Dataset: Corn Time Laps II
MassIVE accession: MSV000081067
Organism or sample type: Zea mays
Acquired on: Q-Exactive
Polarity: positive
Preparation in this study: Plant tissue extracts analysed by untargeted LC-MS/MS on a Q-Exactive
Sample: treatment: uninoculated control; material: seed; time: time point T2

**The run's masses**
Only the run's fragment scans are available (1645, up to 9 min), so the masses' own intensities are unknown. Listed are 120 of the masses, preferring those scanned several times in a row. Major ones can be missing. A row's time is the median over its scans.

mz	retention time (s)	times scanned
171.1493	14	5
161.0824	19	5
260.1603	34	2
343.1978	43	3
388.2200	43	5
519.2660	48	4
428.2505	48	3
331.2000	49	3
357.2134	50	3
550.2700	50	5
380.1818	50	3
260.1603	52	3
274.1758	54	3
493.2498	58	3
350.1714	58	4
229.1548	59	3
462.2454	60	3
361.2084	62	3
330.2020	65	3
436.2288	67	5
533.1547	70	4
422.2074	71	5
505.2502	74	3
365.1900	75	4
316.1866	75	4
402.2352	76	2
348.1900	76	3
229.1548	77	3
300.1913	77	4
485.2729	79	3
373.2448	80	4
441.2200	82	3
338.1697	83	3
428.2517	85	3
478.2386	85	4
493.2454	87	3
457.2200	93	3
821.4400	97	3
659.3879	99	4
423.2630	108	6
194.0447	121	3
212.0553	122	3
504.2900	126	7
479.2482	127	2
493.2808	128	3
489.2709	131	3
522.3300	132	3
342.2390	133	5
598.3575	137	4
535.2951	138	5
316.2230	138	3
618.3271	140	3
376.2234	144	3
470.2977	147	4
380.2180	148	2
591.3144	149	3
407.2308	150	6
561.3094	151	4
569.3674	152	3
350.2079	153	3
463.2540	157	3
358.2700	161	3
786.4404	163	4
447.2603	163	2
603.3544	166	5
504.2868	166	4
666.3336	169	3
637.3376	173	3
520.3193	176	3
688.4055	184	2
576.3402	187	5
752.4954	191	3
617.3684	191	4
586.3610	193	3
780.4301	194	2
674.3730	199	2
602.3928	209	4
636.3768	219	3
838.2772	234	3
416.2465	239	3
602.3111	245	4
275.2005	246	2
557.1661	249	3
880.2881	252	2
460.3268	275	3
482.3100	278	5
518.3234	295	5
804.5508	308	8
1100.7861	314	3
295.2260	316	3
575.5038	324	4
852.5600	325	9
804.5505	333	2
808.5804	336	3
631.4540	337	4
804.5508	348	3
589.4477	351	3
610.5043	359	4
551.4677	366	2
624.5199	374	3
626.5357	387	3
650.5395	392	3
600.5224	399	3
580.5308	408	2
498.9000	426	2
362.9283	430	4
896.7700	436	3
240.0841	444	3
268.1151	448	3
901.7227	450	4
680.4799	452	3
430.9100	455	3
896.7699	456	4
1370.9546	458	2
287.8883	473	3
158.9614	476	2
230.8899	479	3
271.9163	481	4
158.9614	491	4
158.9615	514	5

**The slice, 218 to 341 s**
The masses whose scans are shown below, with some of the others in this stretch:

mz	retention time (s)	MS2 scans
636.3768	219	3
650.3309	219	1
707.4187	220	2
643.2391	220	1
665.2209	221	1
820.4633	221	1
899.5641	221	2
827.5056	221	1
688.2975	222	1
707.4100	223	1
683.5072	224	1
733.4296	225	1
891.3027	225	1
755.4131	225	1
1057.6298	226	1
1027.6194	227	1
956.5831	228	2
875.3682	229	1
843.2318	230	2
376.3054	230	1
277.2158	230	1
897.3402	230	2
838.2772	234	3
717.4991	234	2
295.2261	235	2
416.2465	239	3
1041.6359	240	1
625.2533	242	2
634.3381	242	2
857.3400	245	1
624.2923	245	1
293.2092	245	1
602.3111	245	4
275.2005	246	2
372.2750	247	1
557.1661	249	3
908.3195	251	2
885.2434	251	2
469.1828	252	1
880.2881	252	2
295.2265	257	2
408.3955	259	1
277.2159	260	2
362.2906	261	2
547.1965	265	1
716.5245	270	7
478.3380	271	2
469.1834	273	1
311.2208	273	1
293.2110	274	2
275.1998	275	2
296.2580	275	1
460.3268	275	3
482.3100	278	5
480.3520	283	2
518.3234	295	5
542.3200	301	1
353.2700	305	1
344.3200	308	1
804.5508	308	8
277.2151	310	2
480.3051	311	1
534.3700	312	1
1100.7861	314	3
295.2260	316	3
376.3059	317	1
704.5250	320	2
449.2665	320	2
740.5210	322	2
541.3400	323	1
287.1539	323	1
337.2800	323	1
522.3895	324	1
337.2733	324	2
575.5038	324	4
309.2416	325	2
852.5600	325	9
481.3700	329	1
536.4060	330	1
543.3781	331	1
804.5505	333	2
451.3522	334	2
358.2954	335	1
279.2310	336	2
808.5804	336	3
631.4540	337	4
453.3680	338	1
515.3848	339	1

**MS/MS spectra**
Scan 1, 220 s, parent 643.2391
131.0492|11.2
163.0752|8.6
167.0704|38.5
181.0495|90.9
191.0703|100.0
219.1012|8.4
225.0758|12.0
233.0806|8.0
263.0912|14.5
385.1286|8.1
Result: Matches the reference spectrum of HDPP-syringaresinol. Formula C33H38O13, ion [M+H]+, structure COc1cc(C(=O)C(CO)Oc2c(OC)cc(C3OCC4C(c5cc(OC)c(O)c(OC)c5)OCC34)cc2OC)cc(OC)c1O.

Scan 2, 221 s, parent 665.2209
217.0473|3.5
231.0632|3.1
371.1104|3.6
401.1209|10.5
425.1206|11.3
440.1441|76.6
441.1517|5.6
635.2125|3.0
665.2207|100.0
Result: Comes out with scan 1, and together they fit one molecule, C33H38O13, as [M+H]+ there and [M+Na]+ here. So this ion is probably C33H38NaO13+.
Candidates for C33H38O13 [M+Na]+, with the chance of each: HDPP-syringaresinol, COc1cc(C(=O)C(CO)Oc2c(OC)cc(C3OCC4C(c5cc(OC)c(O)c(OC)c5)OCC34)cc2OC)cc(OC)c1O (in silico) (23%); not listed (77%)

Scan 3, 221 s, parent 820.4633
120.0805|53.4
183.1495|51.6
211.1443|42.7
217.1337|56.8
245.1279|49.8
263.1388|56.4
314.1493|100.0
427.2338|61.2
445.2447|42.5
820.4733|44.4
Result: Low-mass fragments fit 120.0805 C8H10N+. Commonly read as 120.0805 (phenylalanine immonium), though other structures fit.

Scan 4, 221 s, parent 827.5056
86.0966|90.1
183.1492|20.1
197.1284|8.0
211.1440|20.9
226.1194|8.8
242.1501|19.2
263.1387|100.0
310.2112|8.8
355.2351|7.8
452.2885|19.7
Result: Low-mass fragments fit 86.0966 C5H12N+. Commonly read as 86.0966 (leucine or isoleucine immonium), though other structures fit.

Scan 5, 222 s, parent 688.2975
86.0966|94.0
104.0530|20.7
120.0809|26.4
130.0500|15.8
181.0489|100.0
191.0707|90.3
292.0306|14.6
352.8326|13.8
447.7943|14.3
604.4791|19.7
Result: Best ion formula, uncertain: C35H46NO13+. (p = 0.90) Likely class: Furanoid lignans. A better scan would help confirm this.

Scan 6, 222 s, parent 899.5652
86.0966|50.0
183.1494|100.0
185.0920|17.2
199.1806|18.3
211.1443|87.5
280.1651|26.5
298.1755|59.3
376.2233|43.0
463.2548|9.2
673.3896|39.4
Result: Likely formula C46H74N8O10 ([M+H]+, ion C46H75N8O10+). (p = 0.83)

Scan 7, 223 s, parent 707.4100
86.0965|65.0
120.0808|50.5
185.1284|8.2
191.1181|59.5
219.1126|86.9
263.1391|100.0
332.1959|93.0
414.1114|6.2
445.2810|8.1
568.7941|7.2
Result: Low-mass fragments fit 120.0808 C8H10N+, 86.0965 C5H12N+. Commonly read as 120.0808 (phenylalanine immonium), 86.0965 (leucine or isoleucine immonium), though other structures fit. Candidate ion formulas, none certain: C37H59N2O11+, score 0.12.

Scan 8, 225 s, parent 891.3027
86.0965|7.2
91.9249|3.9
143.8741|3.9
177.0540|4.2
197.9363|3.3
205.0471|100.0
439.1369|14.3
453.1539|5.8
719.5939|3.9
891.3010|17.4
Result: Likely formula C44H52O18 ([M+Na]+, ion C44H52NaO18+). (p = 0.78).
Candidates for C44H52O18 [M+Na]+, with the chance of each: COc1cc(C(=O)C(CO)Oc2c(OC)cc(C3OCC4C(c5cc(OC)c(OC(CO)C(O)c6cc(OC)c(O)c(OC)c6)c(OC)c5)OCC34)cc2OC)cc(OC)c1O (in silico) (14%); COc1cc(C(=O)C(CO)Oc2c(OC)cc(C(O)C(CO)Oc3c(OC)cc(C4OCC5C(c6cc(OC)c(O)c(OC)c6)OCC45)cc3OC)cc2OC)cc(OC)c1O (in silico) (4%); not listed (82%)

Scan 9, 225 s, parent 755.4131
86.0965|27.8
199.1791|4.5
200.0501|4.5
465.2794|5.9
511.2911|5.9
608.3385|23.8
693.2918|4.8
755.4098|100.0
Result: Best ion formula, uncertain: C40H56N6NaO7+. This ion alone may not settle the call. (p = 0.67)

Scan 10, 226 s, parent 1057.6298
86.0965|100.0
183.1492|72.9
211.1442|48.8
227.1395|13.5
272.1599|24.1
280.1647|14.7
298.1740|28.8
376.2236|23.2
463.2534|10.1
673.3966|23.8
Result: Low-mass fragments fit 86.0965 C5H12N+. Commonly read as 86.0965 (leucine or isoleucine immonium), though other structures fit.

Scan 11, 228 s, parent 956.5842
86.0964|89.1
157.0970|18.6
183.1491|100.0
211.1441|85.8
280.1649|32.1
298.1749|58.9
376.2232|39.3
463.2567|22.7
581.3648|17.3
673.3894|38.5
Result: Best ion formula, uncertain: C48H78N9O11+. (p = 0.51)

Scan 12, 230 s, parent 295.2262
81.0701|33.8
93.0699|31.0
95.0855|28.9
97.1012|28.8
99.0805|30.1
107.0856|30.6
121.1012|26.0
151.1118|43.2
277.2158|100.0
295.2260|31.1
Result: Ion formula C18H31O3+; adduct and structure open. Possibly formed in the source. (p = 1.00)

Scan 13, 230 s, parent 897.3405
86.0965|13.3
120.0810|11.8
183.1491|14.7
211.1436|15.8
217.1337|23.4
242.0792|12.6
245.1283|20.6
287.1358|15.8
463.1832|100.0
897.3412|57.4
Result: Low-mass fragments fit 120.0810 C8H10N+, 86.0965 C5H12N+.

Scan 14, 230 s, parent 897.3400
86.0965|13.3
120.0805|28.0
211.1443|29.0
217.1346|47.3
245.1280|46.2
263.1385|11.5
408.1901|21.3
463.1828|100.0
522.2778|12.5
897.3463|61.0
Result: Low-mass fragments fit 120.0805 C8H10N+, 86.0965 C5H12N+. Commonly read as 120.0805 (phenylalanine immonium), though other structures fit.

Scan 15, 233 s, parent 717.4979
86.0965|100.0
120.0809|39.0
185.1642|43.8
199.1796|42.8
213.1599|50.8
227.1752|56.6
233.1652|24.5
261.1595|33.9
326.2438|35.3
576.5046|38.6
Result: Low-mass fragments fit 120.0809 C8H10N+, 86.0965 C5H12N+. Commonly read as 120.0809 (phenylalanine immonium), 86.0965 (leucine or isoleucine immonium), though other structures fit.

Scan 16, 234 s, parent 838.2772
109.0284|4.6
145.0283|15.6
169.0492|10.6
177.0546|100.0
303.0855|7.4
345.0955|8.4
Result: [M+NH4]+ of C38H44O20: Smiglaside C (Not validated), COc1cc(C=CC(=O)OCC2OC(CO)(OC3OC(COC(C)=O)C(OC(C)=O)C(O)C3OC(C)=O)C(OC(=O)C=Cc3ccc(O)c(OC)c3)C2O)ccc1O, or an isomer much like it. (p = 0.97). Likely class: Carboxylic acids and derivatives.
Candidates for C38H44O20 [M+NH4]+, with the chance of each: Smiglaside C (Not validated), COc1cc(C=CC(=O)OCC2OC(CO)(OC3OC(COC(C)=O)C(OC(C)=O)C(O)C3OC(C)=O)C(OC(=O)C=Cc3ccc(O)c(OC)c3)C2O)ccc1O (35%); COc1cc(C=CC(=O)OCC2OC(COC(C)=O)(OC3OC(COC(C)=O)C(O)C(O)C3O)C(OC(=O)C=Cc3ccc(O)c(OC)c3)C2OC(C)=O)ccc1O (3%); not listed (62%)

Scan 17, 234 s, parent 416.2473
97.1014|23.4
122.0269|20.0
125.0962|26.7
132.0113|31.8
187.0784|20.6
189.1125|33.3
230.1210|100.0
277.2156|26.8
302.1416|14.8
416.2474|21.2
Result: Best ion formula, uncertain: C21H38NO5S+. (p = 0.65).
Candidates for C21H37NO5S [M+H]+, with the chance of each: CCCCCC=CC(CC(=O)CCCCCCCC(=O)O)SCC(N)C(=O)O (in silico) (11%); not listed (89%)

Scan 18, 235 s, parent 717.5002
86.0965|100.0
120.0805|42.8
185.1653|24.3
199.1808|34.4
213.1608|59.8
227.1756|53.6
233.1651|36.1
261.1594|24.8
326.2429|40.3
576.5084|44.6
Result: Low-mass fragments fit 120.0805 C8H10N+, 86.0965 C5H12N+. Commonly read as 120.0805 (phenylalanine immonium), 86.0965 (leucine or isoleucine immonium), though other structures fit.

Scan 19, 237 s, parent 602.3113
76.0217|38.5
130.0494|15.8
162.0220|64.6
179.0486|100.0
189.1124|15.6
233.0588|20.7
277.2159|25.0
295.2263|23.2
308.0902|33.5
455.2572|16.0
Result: Likely formula C28H47N3O9S ([M+H]+, ion C28H48N3O9S+). (p = 0.75). Likely class: Carboxylic acids and derivatives.
Candidates for C28H47N3O9S [M+H]+, with the chance of each: CCCCCC(=O)CC(C=CCCCCCCCC(=O)O)SCC(NC(=O)CCC(N)C(=O)O)C(=O)NCC(=O)O (in silico) (6%); CCCCCC=CC(CC(=O)CCCCCCCC(=O)O)SCC(NC(=O)CCC(N)C(=O)O)C(=O)NCC(=O)O (in silico) (6%); not listed (88%)

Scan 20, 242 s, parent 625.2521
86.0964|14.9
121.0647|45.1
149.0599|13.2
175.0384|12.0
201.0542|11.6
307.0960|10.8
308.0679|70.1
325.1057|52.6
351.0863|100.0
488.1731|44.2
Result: [M+H]+ of C36H36N2O8; probably Grossamide or its isomer, COc1cc(C2Oc3c(OC)cc(C=CC(=O)NCCc4ccc(O)cc4)cc3C2C(=O)NCCc2ccc(O)cc2)ccc1O or a near isomer. (p = 0.82). Likely class: 2-arylbenzofuran flavonoids.
Candidates for C36H36N2O8 [M+H]+, with the chance of each: Grossamide or its isomer, COc1cc(C2Oc3c(OC)cc(C=CC(=O)NCCc4ccc(O)cc4)cc3C2C(=O)NCCc2ccc(O)cc2)ccc1O (35%); COc1cc(C=C(C(=O)NCCc2ccc(O)cc2)C(=Cc2ccc(O)c(OC)c2)C(=O)NCCc2ccc(O)cc2)ccc1O (5%); COc1cc(O)cc(C2Oc3c(OC)cc(C=CC(=O)NCCc4ccc(O)cc4)cc3C2C(=O)NCCc2ccc(O)cc2)c1 (3%); not listed (57%)

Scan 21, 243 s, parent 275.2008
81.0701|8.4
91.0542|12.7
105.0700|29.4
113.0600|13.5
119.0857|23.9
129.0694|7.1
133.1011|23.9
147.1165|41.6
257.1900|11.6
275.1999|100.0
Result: Ion formula C18H27O2+; adduct and structure open. (p = 0.99)

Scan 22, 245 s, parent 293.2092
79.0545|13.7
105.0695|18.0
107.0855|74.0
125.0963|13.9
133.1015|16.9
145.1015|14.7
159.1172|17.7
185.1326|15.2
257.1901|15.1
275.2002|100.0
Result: Ion formula C18H29O3+; adduct and structure open. (p = 1.00)

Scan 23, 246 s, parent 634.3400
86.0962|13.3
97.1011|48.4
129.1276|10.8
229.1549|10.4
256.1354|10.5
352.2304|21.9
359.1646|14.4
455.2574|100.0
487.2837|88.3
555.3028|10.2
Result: Likely formula C29H51N3O10S ([M+H]+, ion C29H52N3O10S+). (p = 0.73)

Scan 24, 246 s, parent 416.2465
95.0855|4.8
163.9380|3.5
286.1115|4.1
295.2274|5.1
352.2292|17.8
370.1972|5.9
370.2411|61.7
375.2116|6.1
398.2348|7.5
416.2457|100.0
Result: Losses from the precursor: H2O to 398.2348, CH2O2 to 370.2411. Likely formula C21H37NO5S ([M+H]+, ion C21H38NO5S+). (p = 0.83)

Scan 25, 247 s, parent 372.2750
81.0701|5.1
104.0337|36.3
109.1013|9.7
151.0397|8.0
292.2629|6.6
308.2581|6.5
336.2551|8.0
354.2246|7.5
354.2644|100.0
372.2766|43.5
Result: Losses from the precursor: H2O to 354.2644. Likely formula C20H37NO5 ([M+H]+, ion C20H38NO5+). (p = 0.79).
Candidates for C20H37NO5 [M+H]+, with the chance of each: sphingofungin B2, CCCCCCCC=CCCCCC=CC(O)C(O)C(O)C(N)C(=O)O (18%); CCCCCCC(O)CCCCCCC=CC1OC1C(N)(CO)C(=O)O (in silico) (6%); CC1C(O)CCC2CC(C(O)CCCCCCC(O)CC(=O)O)CCN21 (5%); not listed (71%)

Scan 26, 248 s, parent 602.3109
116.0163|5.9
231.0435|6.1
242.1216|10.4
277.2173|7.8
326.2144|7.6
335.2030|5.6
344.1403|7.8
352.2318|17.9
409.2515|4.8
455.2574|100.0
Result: Best ion formula, uncertain: C28H48N3O9S+. (p = 0.80) Likely class: Carboxylic acids and derivatives. A better scan would help confirm this.

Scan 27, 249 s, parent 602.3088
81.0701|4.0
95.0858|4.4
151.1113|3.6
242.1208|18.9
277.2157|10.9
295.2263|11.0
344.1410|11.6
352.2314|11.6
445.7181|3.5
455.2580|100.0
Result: Best ion formula, uncertain: C28H48N3O9S+. (p = 0.81) Likely class: Carboxylic acids and derivatives. This ion alone may not settle the call.

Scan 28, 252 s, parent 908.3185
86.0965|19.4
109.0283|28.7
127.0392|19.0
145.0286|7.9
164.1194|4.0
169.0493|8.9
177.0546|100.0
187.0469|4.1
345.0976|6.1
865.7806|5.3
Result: Likely formula C42H50O21 ([M+NH4]+, ion C42H54NO21+). (p = 0.89) Likely class: Carboxylic acids and derivatives.

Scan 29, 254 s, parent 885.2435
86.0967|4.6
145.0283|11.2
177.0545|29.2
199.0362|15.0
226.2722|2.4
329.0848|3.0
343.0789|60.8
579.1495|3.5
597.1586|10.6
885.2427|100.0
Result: [M+Na]+ of C40H46O21; a weak lead is COc1cc(C=CC(=O)OCC2OC(COC(C)=O)(OC3OC(COC(C)=O)C(O)C(OC(C)=O)C3OC(C)=O)C(OC(=O)C=Cc3ccc(O)c(OC)c3)C2O)ccc1O or something close to it. (p = 0.53) Likely class: Carboxylic acids and derivatives.

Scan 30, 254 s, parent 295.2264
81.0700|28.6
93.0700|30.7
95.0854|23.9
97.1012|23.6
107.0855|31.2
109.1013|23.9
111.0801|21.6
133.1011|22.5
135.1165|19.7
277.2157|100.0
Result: Losses from the precursor: H2O to 277.2157. A weak lead: FA 18:3;O, C18H30O3, [M+H]+. (p = 0.53)

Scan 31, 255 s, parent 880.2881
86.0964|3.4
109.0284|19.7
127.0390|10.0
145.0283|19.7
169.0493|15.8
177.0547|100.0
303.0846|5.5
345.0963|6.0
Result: Elutes with scan 29, and the two masses fit one molecule, C40H46O21, as [M+Na]+ there and [M+NH4]+ here. [M+NH4]+ of C40H46O21; a weak lead is COc1cc(C=CC(=O)OCC2OC(COC(C)=O)(OC3OC(COC(C)=O)C(O)C(OC(C)=O)C3OC(C)=O)C(OC(=O)C=Cc3ccc(O)c(OC)c3)C2O)ccc1O or something close to it. (p = 0.53) Likely class: Carboxylic acids and derivatives.

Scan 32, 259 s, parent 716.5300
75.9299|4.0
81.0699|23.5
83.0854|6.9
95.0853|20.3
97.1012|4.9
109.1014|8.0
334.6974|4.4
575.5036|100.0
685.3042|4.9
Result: Low-mass fragments fit 109.1014 C8H13+, 95.0853 C7H11+, 83.0854 C6H11+, 81.0699 C6H9+. Candidate ion formulas, none certain: C39H74NO10+, score 0.71.

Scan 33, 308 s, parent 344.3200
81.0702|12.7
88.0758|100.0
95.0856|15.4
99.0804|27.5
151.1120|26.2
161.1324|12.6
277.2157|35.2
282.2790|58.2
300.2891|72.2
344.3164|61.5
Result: Low-mass fragments fit 99.0804 C6H11O+, 95.0856 C7H11+, 88.0758 C4H10NO+, 81.0702 C6H9+.

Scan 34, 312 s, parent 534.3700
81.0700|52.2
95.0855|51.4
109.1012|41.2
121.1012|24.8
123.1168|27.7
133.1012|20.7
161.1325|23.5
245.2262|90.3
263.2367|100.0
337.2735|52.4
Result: Low-mass fragments fit 123.1168 C9H15+, 121.1012 C9H13+, 109.1012 C8H13+, 95.0855 C7H11+, 81.0700 C6H9+. Candidate ion formulas, none certain: C31H53NO4P+, score 0.26.

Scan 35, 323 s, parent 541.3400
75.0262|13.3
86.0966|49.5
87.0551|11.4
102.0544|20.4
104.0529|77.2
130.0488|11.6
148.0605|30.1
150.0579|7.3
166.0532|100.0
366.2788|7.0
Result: Low-mass fragments fit 102.0544 C4H8NO2+, 87.0551 C3H7N2O+, 86.0966 C5H12N+. Commonly read as 86.0966 (leucine or isoleucine immonium), though other structures fit.

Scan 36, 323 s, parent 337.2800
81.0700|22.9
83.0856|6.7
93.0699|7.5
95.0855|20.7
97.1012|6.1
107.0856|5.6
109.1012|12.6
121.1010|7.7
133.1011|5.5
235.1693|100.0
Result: Low-mass fragments fit 121.1010 C9H13+, 109.1012 C8H13+, 95.0855 C7H11+, 93.0699 C7H9+, 81.0700 C6H9+.

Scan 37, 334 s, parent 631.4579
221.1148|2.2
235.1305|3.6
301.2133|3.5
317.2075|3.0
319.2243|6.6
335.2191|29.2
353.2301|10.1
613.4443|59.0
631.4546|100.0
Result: Likely formula C36H64O7 ([M+Na]+, ion C36H64NaO7+). (p = 0.89) Likely class: Fatty Acyls.

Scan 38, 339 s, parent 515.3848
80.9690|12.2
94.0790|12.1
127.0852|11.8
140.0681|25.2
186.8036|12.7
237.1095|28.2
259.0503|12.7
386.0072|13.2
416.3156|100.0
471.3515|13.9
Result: Likely formula C29H52N2O4 ([M+Na]+, ion C29H52N2NaO4+). A better scan would help confirm this. (p = 0.79)

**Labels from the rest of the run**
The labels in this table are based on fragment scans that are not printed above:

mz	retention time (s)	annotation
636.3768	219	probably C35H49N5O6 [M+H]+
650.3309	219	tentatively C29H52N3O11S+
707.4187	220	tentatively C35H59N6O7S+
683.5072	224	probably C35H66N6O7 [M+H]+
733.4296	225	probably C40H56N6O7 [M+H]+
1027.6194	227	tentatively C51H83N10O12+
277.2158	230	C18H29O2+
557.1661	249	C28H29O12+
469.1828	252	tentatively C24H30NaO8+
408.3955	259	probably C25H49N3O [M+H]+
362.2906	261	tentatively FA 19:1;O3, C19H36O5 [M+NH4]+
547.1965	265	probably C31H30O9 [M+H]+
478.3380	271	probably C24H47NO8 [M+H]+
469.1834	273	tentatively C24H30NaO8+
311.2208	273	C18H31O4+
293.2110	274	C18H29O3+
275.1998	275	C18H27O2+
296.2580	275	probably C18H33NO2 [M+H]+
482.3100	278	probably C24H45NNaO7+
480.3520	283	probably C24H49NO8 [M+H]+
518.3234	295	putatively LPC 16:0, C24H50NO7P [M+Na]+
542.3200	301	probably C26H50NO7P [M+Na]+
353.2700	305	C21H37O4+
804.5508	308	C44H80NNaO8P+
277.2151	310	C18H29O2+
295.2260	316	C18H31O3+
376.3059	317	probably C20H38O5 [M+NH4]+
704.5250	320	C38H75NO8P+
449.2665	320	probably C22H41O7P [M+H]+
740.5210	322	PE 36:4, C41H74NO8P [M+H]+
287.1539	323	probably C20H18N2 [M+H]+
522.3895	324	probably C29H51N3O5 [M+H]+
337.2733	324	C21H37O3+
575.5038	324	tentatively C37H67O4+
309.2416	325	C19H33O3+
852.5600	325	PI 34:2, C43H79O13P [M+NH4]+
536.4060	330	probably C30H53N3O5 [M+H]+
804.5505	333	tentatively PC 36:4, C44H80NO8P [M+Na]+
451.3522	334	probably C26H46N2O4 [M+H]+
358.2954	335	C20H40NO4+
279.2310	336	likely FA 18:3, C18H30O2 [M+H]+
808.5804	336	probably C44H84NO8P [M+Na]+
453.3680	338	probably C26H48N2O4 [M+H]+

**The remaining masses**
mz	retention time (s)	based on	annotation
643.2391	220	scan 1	putatively HDPP-syringaresinol, C33H38O13 [M+H]+
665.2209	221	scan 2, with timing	probably [M+Na]+ of the molecule that gives 643.2391 (putatively HDPP-syringaresinol)
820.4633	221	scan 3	unlabelled
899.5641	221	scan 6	probably C46H74N8O10 [M+H]+
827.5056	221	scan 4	unlabelled
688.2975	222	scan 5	tentatively C35H46NO13+
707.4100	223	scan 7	unlabelled
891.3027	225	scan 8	probably C44H52O18 [M+Na]+
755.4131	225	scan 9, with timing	probably [M+Na]+ of the molecule that gives 733.4296 (C40H56N6O7)
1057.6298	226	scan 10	unlabelled
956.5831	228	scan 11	tentatively C48H78N9O11+
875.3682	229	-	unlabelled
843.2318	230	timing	probably [M+Na]+ of the molecule that gives 838.2772 (Smiglaside C (Not validated) or an isomer)
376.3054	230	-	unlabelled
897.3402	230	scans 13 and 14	unlabelled
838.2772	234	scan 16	Smiglaside C (Not validated) or an isomer, C38H44O20 [M+NH4]+
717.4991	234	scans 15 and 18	unlabelled
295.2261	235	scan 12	C18H31O3+
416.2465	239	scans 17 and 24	probably C21H37NO5S [M+H]+
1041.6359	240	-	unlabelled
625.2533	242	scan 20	likely Grossamide or its isomer, C36H36N2O8 [M+H]+
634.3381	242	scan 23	probably C29H51N3O10S [M+H]+
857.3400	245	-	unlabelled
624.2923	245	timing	probably [M+Na]+ of the molecule that gives 602.3111 (C28H47N3O9S)
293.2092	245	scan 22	C18H29O3+
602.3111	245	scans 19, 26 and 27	probably C28H47N3O9S [M+H]+
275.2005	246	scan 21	C18H27O2+
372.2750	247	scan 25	probably C20H37NO5 [M+H]+
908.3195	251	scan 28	probably C42H50O21 [M+NH4]+
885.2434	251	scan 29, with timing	probably [M+Na]+ of the molecule that gives 880.2881 (C40H46O21)
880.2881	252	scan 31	tentatively COc1cc(C=CC(=O)OCC2OC(COC(C)=O)(OC3OC(COC(C)=O)C(O)C(OC(C)=O)C3OC(C)=O)C(OC(=O)C=Cc3ccc(O)c(OC)c3)C2O)ccc1O or an isomer, C40H46O21 [M+NH4]+
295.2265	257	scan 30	tentatively FA 18:3;O, C18H30O3 [M+H]+
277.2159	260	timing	probably [M+H-H2O]+ of the molecule that gives 295.2265 (tentatively FA 18:3;O)
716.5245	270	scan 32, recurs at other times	unlabelled (perhaps background, or a peak's tail)
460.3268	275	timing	probably [M+H-H2O]+ of the molecule that gives 478.3380 (C24H47NO8)
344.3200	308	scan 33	unlabelled
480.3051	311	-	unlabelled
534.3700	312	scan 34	unlabelled
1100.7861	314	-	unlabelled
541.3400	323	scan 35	unlabelled
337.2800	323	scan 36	unlabelled
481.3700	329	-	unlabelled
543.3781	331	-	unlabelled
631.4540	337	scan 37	probably C36H64O7 [M+Na]+
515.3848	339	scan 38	probably C29H52N2O4 [M+Na]+

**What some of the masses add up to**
- At 220 s, 2 masses probably come from one molecule, putatively HDPP-syringaresinol (C33H38O13): 643.2391 [M+H]+ and 665.2209 [M+Na]+.
- At 225 s, 2 masses probably come from one molecule, C40H56N6O7: 733.4296 [M+H]+ and 755.4131 [M+Na]+.
- At 234 s, 2 masses probably come from one molecule, Smiglaside C (Not validated) or an isomer (C38H44O20): 838.2772 [M+NH4]+ and 843.2318 [M+Na]+.
- At 245 s, 2 masses probably come from one molecule, C28H47N3O9S: 602.3111 [M+H]+ and 624.2923 [M+Na]+.
- At 252 s, 2 masses probably come from one molecule, tentatively COc1cc(C=CC(=O)OCC2OC(COC(C)=O)(OC3OC(COC(C)=O)C(O)C(OC(C)=O)C3OC(C)=O)C(OC(=O)C=Cc3ccc(O)c(OC)c3)C2O)ccc1O or an isomer (C40H46O21): 880.2881 [M+NH4]+ and 885.2434 [M+Na]+.
- At 257 s, 2 masses probably come from one molecule, tentatively FA 18:3;O (C18H30O3): 295.2265 [M+H]+ and 277.2159 [M+H-H2O]+.
- At 271 s, 2 masses probably come from one molecule, C24H47NO8: 478.3380 [M+H]+ and 460.3268 [M+H-H2O]+.